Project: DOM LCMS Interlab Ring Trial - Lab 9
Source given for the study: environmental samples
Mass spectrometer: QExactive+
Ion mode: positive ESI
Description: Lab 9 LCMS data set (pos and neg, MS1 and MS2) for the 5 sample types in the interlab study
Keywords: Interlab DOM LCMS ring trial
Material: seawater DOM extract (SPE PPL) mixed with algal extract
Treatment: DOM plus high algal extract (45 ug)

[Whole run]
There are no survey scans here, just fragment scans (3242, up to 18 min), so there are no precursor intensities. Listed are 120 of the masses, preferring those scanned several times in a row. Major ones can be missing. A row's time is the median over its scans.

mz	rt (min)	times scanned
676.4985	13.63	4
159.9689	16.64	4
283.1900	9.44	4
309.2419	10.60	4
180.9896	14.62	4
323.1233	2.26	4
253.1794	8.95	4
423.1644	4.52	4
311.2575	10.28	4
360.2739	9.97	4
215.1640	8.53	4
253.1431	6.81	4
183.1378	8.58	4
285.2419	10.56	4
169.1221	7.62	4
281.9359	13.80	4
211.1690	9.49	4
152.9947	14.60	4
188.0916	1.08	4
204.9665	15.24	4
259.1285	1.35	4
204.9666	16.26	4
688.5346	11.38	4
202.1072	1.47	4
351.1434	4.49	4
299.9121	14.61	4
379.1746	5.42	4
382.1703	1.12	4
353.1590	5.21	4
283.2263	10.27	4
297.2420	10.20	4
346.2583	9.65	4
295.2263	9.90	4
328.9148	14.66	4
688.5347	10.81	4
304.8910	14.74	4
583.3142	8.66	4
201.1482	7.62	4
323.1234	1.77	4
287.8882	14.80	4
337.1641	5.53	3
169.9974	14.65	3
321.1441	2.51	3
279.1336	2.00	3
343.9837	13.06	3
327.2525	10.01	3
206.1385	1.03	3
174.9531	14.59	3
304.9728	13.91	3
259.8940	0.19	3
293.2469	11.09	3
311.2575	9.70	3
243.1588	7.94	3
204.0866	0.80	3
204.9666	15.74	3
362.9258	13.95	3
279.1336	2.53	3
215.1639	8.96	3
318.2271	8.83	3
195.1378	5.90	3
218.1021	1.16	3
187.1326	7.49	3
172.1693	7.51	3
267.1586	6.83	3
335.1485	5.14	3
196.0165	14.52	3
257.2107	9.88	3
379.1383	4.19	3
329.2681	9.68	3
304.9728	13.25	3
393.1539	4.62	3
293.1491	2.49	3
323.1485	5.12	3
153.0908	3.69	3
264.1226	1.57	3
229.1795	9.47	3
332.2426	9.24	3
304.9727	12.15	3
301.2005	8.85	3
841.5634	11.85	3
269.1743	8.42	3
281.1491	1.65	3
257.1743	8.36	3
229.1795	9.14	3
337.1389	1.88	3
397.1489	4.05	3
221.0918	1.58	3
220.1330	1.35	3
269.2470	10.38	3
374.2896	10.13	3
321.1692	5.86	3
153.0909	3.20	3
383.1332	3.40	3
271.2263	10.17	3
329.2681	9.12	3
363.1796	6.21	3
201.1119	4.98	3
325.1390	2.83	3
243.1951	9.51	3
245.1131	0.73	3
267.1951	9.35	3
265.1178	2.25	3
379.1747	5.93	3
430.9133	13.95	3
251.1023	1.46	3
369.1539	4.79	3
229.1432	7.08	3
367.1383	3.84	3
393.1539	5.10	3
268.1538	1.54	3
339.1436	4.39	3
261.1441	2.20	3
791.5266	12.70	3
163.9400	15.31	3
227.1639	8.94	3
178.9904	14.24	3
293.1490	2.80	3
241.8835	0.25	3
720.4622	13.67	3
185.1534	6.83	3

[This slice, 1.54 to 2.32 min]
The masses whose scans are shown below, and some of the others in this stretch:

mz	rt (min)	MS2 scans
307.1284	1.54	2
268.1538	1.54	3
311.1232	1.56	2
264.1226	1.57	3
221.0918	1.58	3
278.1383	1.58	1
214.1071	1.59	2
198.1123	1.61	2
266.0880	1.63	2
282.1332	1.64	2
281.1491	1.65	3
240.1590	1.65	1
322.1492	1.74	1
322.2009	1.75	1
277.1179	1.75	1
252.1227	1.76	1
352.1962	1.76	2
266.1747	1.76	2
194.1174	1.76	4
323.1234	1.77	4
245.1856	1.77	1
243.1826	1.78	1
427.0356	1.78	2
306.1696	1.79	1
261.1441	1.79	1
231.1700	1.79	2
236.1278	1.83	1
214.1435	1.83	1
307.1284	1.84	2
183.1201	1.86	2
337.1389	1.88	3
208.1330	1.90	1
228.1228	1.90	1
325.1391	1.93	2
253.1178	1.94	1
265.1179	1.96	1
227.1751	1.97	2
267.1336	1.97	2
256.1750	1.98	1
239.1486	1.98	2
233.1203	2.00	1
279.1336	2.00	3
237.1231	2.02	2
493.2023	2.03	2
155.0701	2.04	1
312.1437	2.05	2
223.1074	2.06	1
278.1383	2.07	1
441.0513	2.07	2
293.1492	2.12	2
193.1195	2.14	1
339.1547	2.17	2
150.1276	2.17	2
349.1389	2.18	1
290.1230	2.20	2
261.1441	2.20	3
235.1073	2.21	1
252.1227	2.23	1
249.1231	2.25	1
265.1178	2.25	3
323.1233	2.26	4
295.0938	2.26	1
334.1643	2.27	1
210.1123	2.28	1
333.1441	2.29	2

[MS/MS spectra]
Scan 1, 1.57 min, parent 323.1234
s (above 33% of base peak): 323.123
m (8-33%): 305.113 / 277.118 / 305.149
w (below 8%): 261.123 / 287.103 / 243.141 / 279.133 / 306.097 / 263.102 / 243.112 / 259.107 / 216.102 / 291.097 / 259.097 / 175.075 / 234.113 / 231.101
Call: Composition C15H19N2O6+; not identified further.
Fragment ions:
- m/z 175.075 C11H11O2+
- m/z 216.102 C13H14NO2+
- m/z 231.101 C14H15O3+ loss of CH4N2O3
- m/z 234.113 C13H16NO3+ loss of C2H3NO3
- m/z 263.102 C13H15N2O4+ loss of C2H4O2
- m/z 277.118 C14H17N2O4+ loss of CH2O2
- m/z 287.103 C15H15N2O4+ loss of 2 H2O
- m/z 291.097 C14H15N2O5+ loss of CH4O
- m/z 305.113 C15H17N2O5+ loss of H2O
- m/z 323.123 C15H19N2O6+ precursor

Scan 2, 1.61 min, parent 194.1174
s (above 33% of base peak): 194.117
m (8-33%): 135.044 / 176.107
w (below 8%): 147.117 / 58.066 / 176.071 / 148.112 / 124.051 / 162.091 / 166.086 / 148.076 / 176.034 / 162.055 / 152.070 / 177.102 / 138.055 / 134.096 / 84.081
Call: Likely formula C11H15NO2 ([M+H]+, ion C11H16NO2+).
Structure candidates for C11H15NO2 [M+H]+, most likely first:
- 2-phenyl-2-(propylamino)acetic acid, CCCNC(C(=O)O)c1ccccc1 0.07
- 2-phenyl-2-(trimethylazaniumyl)acetate, C[N+](C)(C)C(C(=O)[O-])c1ccccc1 0.07
- none of these 0.86
Fragment ions:
- m/z 58.066 C3H8N+
- m/z 84.081 C5H10N+
- m/z 134.096 C9H12N+ loss of C2H4O2
- m/z 135.044 C8H7O2+ loss of C3H9N
- m/z 138.055 C7H8NO2+ loss of C4H8
- m/z 148.076 C9H10NO+ loss of C2H6O
- m/z 148.112 C10H14N+ loss of CH2O2
- m/z 152.070 C8H10NO2+ loss of C3H6
- m/z 162.091 C10H12NO+ loss of CH4O
- m/z 166.086 C9H12NO2+ loss of C2H4
- m/z 176.107 C11H14NO+ loss of H2O
- m/z 194.117 C11H16NO2+ precursor

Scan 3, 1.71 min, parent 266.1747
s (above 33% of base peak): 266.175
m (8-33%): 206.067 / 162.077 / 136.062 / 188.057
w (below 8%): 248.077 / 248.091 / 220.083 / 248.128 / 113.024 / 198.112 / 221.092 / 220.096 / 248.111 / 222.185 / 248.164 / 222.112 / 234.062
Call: Composition C15H24NO3+; not identified further. A better scan would help confirm this.

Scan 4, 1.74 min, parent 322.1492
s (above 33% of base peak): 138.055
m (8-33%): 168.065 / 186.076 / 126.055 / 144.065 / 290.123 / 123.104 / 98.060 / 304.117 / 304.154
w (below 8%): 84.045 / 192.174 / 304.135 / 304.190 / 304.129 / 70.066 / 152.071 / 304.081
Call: Likely formula C13H23NO8 ([M+H]+, ion C13H24NO8+). Likely class: Organooxygen compounds.
Fragment ions:
- m/z 70.066 C4H8N+
- m/z 84.045 C4H6NO+
- m/z 98.060 C5H8NO+
- m/z 126.055 C6H8NO2+
- m/z 138.055 C7H8NO2+
- m/z 144.065 C6H10NO3+
- m/z 152.071 C8H10NO2+
- m/z 168.065 C8H10NO3+
- m/z 186.076 C8H12NO4+
- m/z 290.123 C12H20NO7+ loss of CH4O

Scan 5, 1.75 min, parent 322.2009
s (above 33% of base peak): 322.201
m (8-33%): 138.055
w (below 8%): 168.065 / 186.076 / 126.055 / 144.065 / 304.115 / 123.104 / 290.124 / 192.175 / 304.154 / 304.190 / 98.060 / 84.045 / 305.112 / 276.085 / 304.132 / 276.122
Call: Composition C18H28NO4+; not identified further.
Fragment ions:
- m/z 84.045 C4H6NO+
- m/z 98.060 C5H8NO+
- m/z 126.055 C6H8NO2+
- m/z 138.055 C7H8NO2+
- m/z 144.065 C6H10NO3+
- m/z 168.065 C8H10NO3+
- m/z 186.076 C8H12NO4+
- m/z 192.175 C13H22N+
- m/z 322.201 C18H28NO4+ precursor

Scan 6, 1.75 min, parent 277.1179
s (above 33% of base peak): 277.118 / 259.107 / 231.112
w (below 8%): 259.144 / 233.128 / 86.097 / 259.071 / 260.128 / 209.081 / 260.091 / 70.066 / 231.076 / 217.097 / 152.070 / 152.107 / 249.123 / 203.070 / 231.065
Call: Composition C14H17N2O4+; not identified further.
Fragment ions:
- m/z 70.066 C4H8N+
- m/z 86.097 C5H12N+
- m/z 209.081 C11H13O4+ loss of C3H4N2
- m/z 231.076 C12H11N2O3+ loss of C2H6O
- m/z 231.112 C13H15N2O2+ loss of CH2O2
- m/z 259.107 C14H15N2O3+ loss of H2O
- m/z 277.118 C14H17N2O4+ precursor

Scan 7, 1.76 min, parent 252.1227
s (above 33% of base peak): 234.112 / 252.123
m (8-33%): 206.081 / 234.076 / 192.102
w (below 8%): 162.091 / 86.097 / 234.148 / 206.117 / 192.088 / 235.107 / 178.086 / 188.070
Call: Likely formula C13H17NO4 ([M+H]+, ion C13H18NO4+).
Fragment ions:
- m/z 86.097 C5H12N+
- m/z 162.091 C10H12NO+ loss of C3H6O3
- m/z 192.102 C11H14NO2+ loss of C2H4O2
- m/z 206.081 C11H12NO3+ loss of C2H6O
- m/z 234.112 C13H16NO3+ loss of H2O
- m/z 252.123 C13H18NO4+ precursor

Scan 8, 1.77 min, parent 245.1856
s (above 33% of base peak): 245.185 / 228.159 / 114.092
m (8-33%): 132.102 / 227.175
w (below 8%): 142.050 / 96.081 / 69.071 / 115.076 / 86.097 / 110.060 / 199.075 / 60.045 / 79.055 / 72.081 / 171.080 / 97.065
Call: [M+H]+ of C12H24N2O3, probably N-(6-aminohexanoyl)-6-aminohexanoic acid, NCCCCCC(=O)NCCCCCC(=O)O. Likely class: Fatty Acyls.
Structure candidates for C12H24N2O3 [M+H]+, most likely first:
- N-(6-aminohexanoyl)-6-aminohexanoic acid, NCCCCCC(=O)NCCCCCC(=O)O 0.72
- none of these 0.28
Fragment ions:
- m/z 69.071 C5H9+
- m/z 86.097 C5H12N+
- m/z 96.081 C6H10N+
- m/z 110.060 C6H8NO+
- m/z 114.092 C6H12NO+
- m/z 115.076 C6H11O2+
- m/z 132.102 C6H14NO2+
- m/z 227.175 C12H23N2O2+ loss of H2O
- m/z 228.159 C12H22NO3+ loss of NH3
- m/z 245.185 C12H25N2O3+ precursor

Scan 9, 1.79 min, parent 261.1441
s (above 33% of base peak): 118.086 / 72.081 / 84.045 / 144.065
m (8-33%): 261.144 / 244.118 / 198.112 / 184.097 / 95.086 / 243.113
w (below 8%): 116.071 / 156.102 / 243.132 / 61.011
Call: Likely formula C11H20N2O5 ([M+H]+, ion C11H21N2O5+). Likely class: Carboxylic acids and derivatives.
Structure candidates for C11H20N2O5 [M+H]+, most likely first:
- COC(=O)C(N)CCC(=O)NC(C(=O)O)C(C)C (in silico) 0.12
- none of these 0.88
Fragment ions:
- m/z 72.081 C4H10N+
- m/z 84.045 C4H6NO+
- m/z 95.086 C7H11+
- m/z 116.071 C5H10NO2+
- m/z 118.086 C5H12NO2+
- m/z 144.065 C6H10NO3+
- m/z 156.102 C8H14NO2+
- m/z 184.097 C9H14NO3+ loss of C2H7NO2
- m/z 198.112 C10H16NO3+ loss of CH5NO2
- m/z 244.118 C11H18NO5+ loss of NH3
- m/z 261.144 C11H21N2O5+ precursor

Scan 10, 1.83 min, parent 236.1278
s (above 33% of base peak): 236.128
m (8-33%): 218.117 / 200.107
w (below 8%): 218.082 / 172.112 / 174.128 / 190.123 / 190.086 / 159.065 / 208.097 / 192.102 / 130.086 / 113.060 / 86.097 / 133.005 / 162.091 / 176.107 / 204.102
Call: Likely formula C13H17NO3 ([M+H]+, ion C13H18NO3+).
Structure candidates for C13H17NO3 [M+H]+, most likely first:
- Virosine B, O=C1C=C2CC3C(O)CC2(O1)C1CCCCN31 0.08
- O=C1C=C2CC(O)C3CC2(O1)C1CCCCN31 0.04
- none of these 0.88
Fragment ions:
- m/z 86.097 C5H12N+
- m/z 113.060 C6H9O2+
- m/z 130.086 C6H12NO2+
- m/z 162.091 C10H12NO+ loss of C3H6O2
- m/z 172.112 C12H14N+ loss of CH2O2 + H2O
- m/z 174.128 C12H16N+ loss of CH2O3
- m/z 176.107 C11H14NO+ loss of C2H4O2
- m/z 190.086 C11H12NO2+ loss of C2H6O
- m/z 190.123 C12H16NO+ loss of CH2O2
- m/z 192.102 C11H14NO2+ loss of C2H4O
- m/z 200.107 C13H14NO+ loss of 2 H2O
- m/z 204.102 C12H14NO2+ loss of CH4O
- m/z 208.097 C11H14NO3+ loss of C2H4
- m/z 218.117 C13H16NO2+ loss of H2O
- m/z 236.128 C13H18NO3+ precursor

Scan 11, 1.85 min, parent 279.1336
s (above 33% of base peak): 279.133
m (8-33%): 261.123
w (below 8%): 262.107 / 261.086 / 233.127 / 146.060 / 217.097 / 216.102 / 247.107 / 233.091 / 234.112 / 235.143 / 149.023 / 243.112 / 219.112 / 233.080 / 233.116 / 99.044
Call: Neutral losses: NH3 to 262.107, H2O to 261.123, CH4O to 247.107, CH3NO to 234.112. Fragments with one fitting formula: 149.023 C8H5O3+, 146.060 C9H8NO+, 99.044 C5H7O2+.

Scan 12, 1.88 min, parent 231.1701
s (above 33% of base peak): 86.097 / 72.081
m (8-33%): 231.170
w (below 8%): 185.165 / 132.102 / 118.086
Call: [M+H]+ of C11H22N2O3; a weak lead is ValylIsoleucine, CCC(C)C(NC(=O)C(N)C(C)C)C(=O)O or something close to it. Likely class: Carboxylic acids and derivatives.
Fragment ions:
- m/z 72.081 C4H10N+
- m/z 86.097 C5H12N+
- m/z 132.102 C6H14NO2+ loss of C5H9NO
- m/z 185.165 C10H21N2O+ loss of CH2O2
- m/z 231.170 C11H23N2O3+ precursor

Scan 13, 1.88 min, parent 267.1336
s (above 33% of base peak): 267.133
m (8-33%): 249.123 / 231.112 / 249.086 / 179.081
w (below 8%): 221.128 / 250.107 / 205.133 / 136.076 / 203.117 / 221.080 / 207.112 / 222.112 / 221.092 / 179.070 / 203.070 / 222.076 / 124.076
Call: Likely formula C13H18N2O4 ([M+H]+, ion C13H19N2O4+).

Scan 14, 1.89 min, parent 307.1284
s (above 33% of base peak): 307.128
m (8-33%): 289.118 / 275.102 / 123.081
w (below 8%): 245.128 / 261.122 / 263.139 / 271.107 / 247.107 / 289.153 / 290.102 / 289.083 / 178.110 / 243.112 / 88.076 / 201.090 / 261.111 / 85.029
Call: Neutral losses: H2O to 289.118, CH4O to 275.102, 2 H2O to 271.107, CO2 to 263.139. Fragments with one fitting formula: 123.081 C8H11O+, 88.076 C4H10NO+, 85.029 C4H5O2+.

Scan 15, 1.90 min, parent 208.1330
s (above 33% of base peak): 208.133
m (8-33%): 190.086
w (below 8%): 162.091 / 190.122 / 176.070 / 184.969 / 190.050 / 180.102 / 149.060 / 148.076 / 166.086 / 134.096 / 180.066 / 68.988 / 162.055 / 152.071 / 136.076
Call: Composition C12H18NO2+; not identified further.

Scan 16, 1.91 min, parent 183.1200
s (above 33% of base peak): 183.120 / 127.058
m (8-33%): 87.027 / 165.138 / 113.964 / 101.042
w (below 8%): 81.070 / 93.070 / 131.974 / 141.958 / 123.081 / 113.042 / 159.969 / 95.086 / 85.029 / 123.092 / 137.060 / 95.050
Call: Best ion formula, uncertain: C11H19S+.
Fragment ions:
- m/z 81.070 C6H9+
- m/z 87.027 C4H7S+ loss of C7H12
- m/z 93.070 C7H9+ loss of C4H10S
- m/z 95.086 C7H11+ loss of C4H8S
- m/z 101.042 C5H9S+ loss of C6H10
- m/z 113.042 C6H9S+ loss of C5H10
- m/z 127.058 C7H11S+ loss of C4H8
- m/z 183.120 C11H19S+ precursor

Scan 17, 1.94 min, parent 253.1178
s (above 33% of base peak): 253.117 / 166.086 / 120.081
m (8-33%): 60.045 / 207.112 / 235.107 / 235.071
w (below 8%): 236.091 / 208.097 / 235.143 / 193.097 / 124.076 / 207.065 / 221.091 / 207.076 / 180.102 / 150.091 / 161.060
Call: Neutral losses: CH2O2 to 207.112. Fragments with one fitting formula: 124.076 C7H10NO+, 120.081 C8H10N+. Possible markers: 120.081 (phenylalanine immonium).

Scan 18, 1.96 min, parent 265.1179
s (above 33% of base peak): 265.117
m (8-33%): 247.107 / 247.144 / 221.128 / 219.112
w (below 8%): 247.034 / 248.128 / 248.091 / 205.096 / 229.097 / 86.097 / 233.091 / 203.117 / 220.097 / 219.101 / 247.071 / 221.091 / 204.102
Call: Composition C13H17N2O4+; not identified further.

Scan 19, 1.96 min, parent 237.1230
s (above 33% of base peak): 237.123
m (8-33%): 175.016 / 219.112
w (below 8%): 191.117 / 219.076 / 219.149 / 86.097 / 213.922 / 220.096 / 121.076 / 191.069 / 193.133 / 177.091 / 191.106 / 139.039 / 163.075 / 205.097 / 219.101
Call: Best ion formula, uncertain: C12H17N2O3+.

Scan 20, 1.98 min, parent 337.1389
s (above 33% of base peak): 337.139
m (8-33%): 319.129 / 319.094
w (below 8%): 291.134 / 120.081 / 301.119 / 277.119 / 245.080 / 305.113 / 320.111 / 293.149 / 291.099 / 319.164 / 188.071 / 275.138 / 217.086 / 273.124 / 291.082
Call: Best ion formula, uncertain: C16H21N2O6+.
Fragment ions:
- m/z 120.081 C8H10N+
- m/z 188.071 C11H10NO2+
- m/z 217.086 C13H13O3+
- m/z 273.124 C15H17N2O3+ loss of CH2O2 + H2O
- m/z 277.119 C14H17N2O4+ loss of C2H4O2
- m/z 291.099 C14H15N2O5+ loss of C2H6O
- m/z 291.134 C15H19N2O4+ loss of CH2O2
- m/z 293.149 C15H21N2O4+ loss of CO2
- m/z 301.119 C16H17N2O4+ loss of 2 H2O
- m/z 319.129 C16H19N2O5+ loss of H2O
- m/z 337.139 C16H21N2O6+ precursor

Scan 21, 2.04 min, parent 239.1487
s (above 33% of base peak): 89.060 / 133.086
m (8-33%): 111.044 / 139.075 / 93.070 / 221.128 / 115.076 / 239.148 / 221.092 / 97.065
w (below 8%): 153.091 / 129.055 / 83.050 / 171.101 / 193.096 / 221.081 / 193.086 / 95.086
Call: [M+H]+ of C10H22O6, probably pentaethylene glycol, OCCOCCOCCOCCOCCO.
Structure candidates for C10H22O6 [M+H]+, most likely first:
- pentaethylene glycol, OCCOCCOCCOCCOCCO 0.75
- 1-[2-[2-[2-(1-hydroxyethoxy)ethoxy]ethoxy]ethoxy]ethanol, CC(O)OCCOCCOCCOC(C)O 0.03
- none of these 0.22
Fragment ions:
- m/z 83.050 C5H7O+
- m/z 89.060 C4H9O2+
- m/z 93.070 C7H9+
- m/z 95.086 C7H11+
- m/z 97.065 C6H9O+
- m/z 111.044 C6H7O2+
- m/z 115.076 C6H11O2+
- m/z 129.055 C6H9O3+
- m/z 133.086 C6H13O3+
- m/z 139.075 C8H11O2+
- m/z 153.091 C9H13O2+
- m/z 171.101 C9H15O3+
- m/z 239.148 C10H23O6+ precursor

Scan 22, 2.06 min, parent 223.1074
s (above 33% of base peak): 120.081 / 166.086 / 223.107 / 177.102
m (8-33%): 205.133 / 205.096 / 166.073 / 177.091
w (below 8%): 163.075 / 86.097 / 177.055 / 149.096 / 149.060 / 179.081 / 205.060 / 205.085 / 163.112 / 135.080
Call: [M+H]+ of C11H14N2O3; a weak lead is Glycyl-phenylalanine, NCC(=O)NC(Cc1ccccc1)C(=O)O or something close to it. Likely class: Carboxylic acids and derivatives.
Fragment ions:
- m/z 86.097 C5H12N+
- m/z 120.081 C8H10N+
- m/z 135.080 C9H11O+ loss of C2H4N2O2
- m/z 149.060 C9H9O2+ loss of C2H6N2O
- m/z 149.096 C10H13O+ loss of CH2N2O2
- m/z 163.075 C10H11O2+ loss of CH4N2O
- m/z 166.073 C8H10N2O2+•
- m/z 166.086 C9H12NO2+ loss of C2H3NO
- m/z 177.055 C10H9O3+ loss of CH6N2
- m/z 177.102 C10H13N2O+ loss of CH2O2
- m/z 179.081 C9H11N2O2+ loss of C2H4O
- m/z 223.107 C11H15N2O3+ precursor

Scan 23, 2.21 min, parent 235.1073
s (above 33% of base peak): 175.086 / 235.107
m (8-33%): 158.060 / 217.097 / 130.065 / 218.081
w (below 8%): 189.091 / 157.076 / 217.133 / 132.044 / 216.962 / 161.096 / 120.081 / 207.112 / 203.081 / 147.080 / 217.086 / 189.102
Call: Likely formula C12H14N2O3 ([M+H]+, ion C12H15N2O3+).
Structure candidates for C12H14N2O3 [M+H]+, most likely first:
- COC(=O)C(N)CC1C(=O)Nc2ccccc21 (in silico) 0.15
- COC(=O)CC1c2ccccc2NC(=O)C1N 0.05
- COC(=O)C1CC2c3ccccc3NOC2N1 0.05
- COC(=O)C1CC2(O)c3ccccc3NC2N1 0.05
- none of these 0.70
Fragment ions:
- m/z 120.081 C8H10N+
- m/z 130.065 C9H8N+
- m/z 132.044 C8H6NO+
- m/z 157.076 C10H9N2+ loss of C2H6O3
- m/z 158.060 C10H8NO+ loss of C2H7NO2
- m/z 161.096 C11H13O+ loss of CH2N2O2
- m/z 175.086 C10H11N2O+ loss of C2H4O2
- m/z 207.112 C11H15N2O2+ loss of CO
- m/z 218.081 C12H12NO3+ loss of NH3
- m/z 235.107 C12H15N2O3+ precursor

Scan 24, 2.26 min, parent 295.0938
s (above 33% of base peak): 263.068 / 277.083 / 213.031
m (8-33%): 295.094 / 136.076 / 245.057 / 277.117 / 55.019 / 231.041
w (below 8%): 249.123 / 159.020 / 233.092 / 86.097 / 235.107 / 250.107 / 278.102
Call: Neutral losses: H2O to 277.083, CH4O to 263.068. Fragments with one fitting formula: 136.076 C8H10NO+. Possible markers: 136.076 (tyrosine immonium).

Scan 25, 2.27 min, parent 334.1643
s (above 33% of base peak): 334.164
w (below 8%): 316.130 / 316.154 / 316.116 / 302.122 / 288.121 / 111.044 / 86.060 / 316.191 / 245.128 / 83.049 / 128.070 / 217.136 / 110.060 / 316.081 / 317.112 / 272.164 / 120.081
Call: Composition C18H24NO5+; not identified further.

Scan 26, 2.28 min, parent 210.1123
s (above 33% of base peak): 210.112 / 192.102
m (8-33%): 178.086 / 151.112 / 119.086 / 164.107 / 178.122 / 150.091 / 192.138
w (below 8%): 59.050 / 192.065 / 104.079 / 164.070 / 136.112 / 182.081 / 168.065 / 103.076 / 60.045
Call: Likely formula C11H15NO3 ([M+H]+, ion C11H16NO3+).
Fragment ions:
- m/z 59.050 C3H7O+
- m/z 60.045 C2H6NO+
- m/z 103.076 C5H11O2+
- m/z 119.086 C9H11+ loss of C2H5NO3
- m/z 136.112 C9H14N+ loss of C2H2O3
- m/z 150.091 C9H12NO+ loss of C2H4O2
- m/z 151.112 C10H15O+ loss of CHNO2
- m/z 164.070 C9H10NO2+ loss of C2H6O
- m/z 164.107 C10H14NO+ loss of CH2O2
- m/z 168.065 C8H10NO3+ loss of C3H6
- m/z 178.086 C10H12NO2+ loss of CH4O
- m/z 182.081 C9H12NO3+ loss of C2H4
- m/z 192.102 C11H14NO2+ loss of H2O
- m/z 210.112 C11H16NO3+ precursor

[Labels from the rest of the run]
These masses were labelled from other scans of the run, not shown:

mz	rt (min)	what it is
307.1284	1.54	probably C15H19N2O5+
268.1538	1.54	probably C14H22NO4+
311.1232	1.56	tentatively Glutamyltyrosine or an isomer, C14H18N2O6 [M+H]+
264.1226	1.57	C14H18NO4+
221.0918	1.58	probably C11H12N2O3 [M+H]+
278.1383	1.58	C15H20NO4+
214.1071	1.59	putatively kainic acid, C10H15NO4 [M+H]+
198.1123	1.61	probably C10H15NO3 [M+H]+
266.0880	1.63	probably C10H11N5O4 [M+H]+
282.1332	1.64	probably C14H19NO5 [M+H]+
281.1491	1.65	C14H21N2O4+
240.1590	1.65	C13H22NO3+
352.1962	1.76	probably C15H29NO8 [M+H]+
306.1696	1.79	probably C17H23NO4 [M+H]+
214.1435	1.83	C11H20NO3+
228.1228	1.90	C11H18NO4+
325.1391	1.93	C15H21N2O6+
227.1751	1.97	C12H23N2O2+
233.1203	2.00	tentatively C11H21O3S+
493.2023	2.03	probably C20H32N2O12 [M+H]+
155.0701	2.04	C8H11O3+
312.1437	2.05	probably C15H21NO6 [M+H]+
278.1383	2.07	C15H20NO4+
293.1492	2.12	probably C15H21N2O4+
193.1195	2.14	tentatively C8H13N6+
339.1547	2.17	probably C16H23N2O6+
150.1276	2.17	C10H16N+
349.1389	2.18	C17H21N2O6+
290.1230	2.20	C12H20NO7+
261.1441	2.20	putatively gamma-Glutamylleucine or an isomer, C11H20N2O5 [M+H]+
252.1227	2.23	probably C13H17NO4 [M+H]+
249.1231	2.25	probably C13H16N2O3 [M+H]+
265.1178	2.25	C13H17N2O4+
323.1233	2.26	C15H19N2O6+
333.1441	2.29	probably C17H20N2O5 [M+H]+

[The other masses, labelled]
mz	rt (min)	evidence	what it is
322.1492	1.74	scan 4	probably C13H23NO8 [M+H]+
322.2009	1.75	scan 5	C18H28NO4+
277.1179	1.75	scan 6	C14H17N2O4+
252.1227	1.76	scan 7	probably C13H17NO4 [M+H]+
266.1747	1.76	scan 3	probably C15H24NO3+
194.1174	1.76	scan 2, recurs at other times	probably C11H15NO2 [M+H]+ (perhaps background, or a peak's tail)
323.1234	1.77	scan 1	C15H19N2O6+
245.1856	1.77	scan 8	likely N-(6-aminohexanoyl)-6-aminohexanoic acid, C12H24N2O3 [M+H]+, usually a lab contaminant
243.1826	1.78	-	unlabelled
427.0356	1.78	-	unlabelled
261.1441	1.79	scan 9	probably C11H20N2O5 [M+H]+
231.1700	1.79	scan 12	tentatively ValylIsoleucine or an isomer, C11H22N2O3 [M+H]+
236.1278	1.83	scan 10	probably C13H17NO3 [M+H]+
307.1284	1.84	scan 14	unlabelled
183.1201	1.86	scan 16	tentatively C11H19S+
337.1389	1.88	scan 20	tentatively C16H21N2O6+
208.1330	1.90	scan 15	probably C12H18NO2+
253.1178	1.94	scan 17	unlabelled
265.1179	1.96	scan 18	probably C13H17N2O4+
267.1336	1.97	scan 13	probably C13H18N2O4 [M+H]+
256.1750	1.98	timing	probably [M+NH4]+ of the molecule that gives 239.1486 (likely pentaethylene glycol), usually a lab contaminant
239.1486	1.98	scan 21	likely pentaethylene glycol, C10H22O6 [M+H]+, usually a lab contaminant
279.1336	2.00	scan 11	unlabelled
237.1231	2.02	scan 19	tentatively C12H17N2O3+
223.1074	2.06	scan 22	tentatively Glycyl-phenylalanine or an isomer, C11H14N2O3 [M+H]+
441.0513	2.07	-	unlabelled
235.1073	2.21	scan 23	probably C12H14N2O3 [M+H]+
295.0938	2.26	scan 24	unlabelled
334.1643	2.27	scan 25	probably C18H24NO5+
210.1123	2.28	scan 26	probably C11H15NO3 [M+H]+

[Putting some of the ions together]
- At 1.98 min, 2 masses probably come from one molecule, likely pentaethylene glycol (C10H22O6), usually a lab contaminant: 239.1486 [M+H]+ and 256.1750 [M+NH4]+.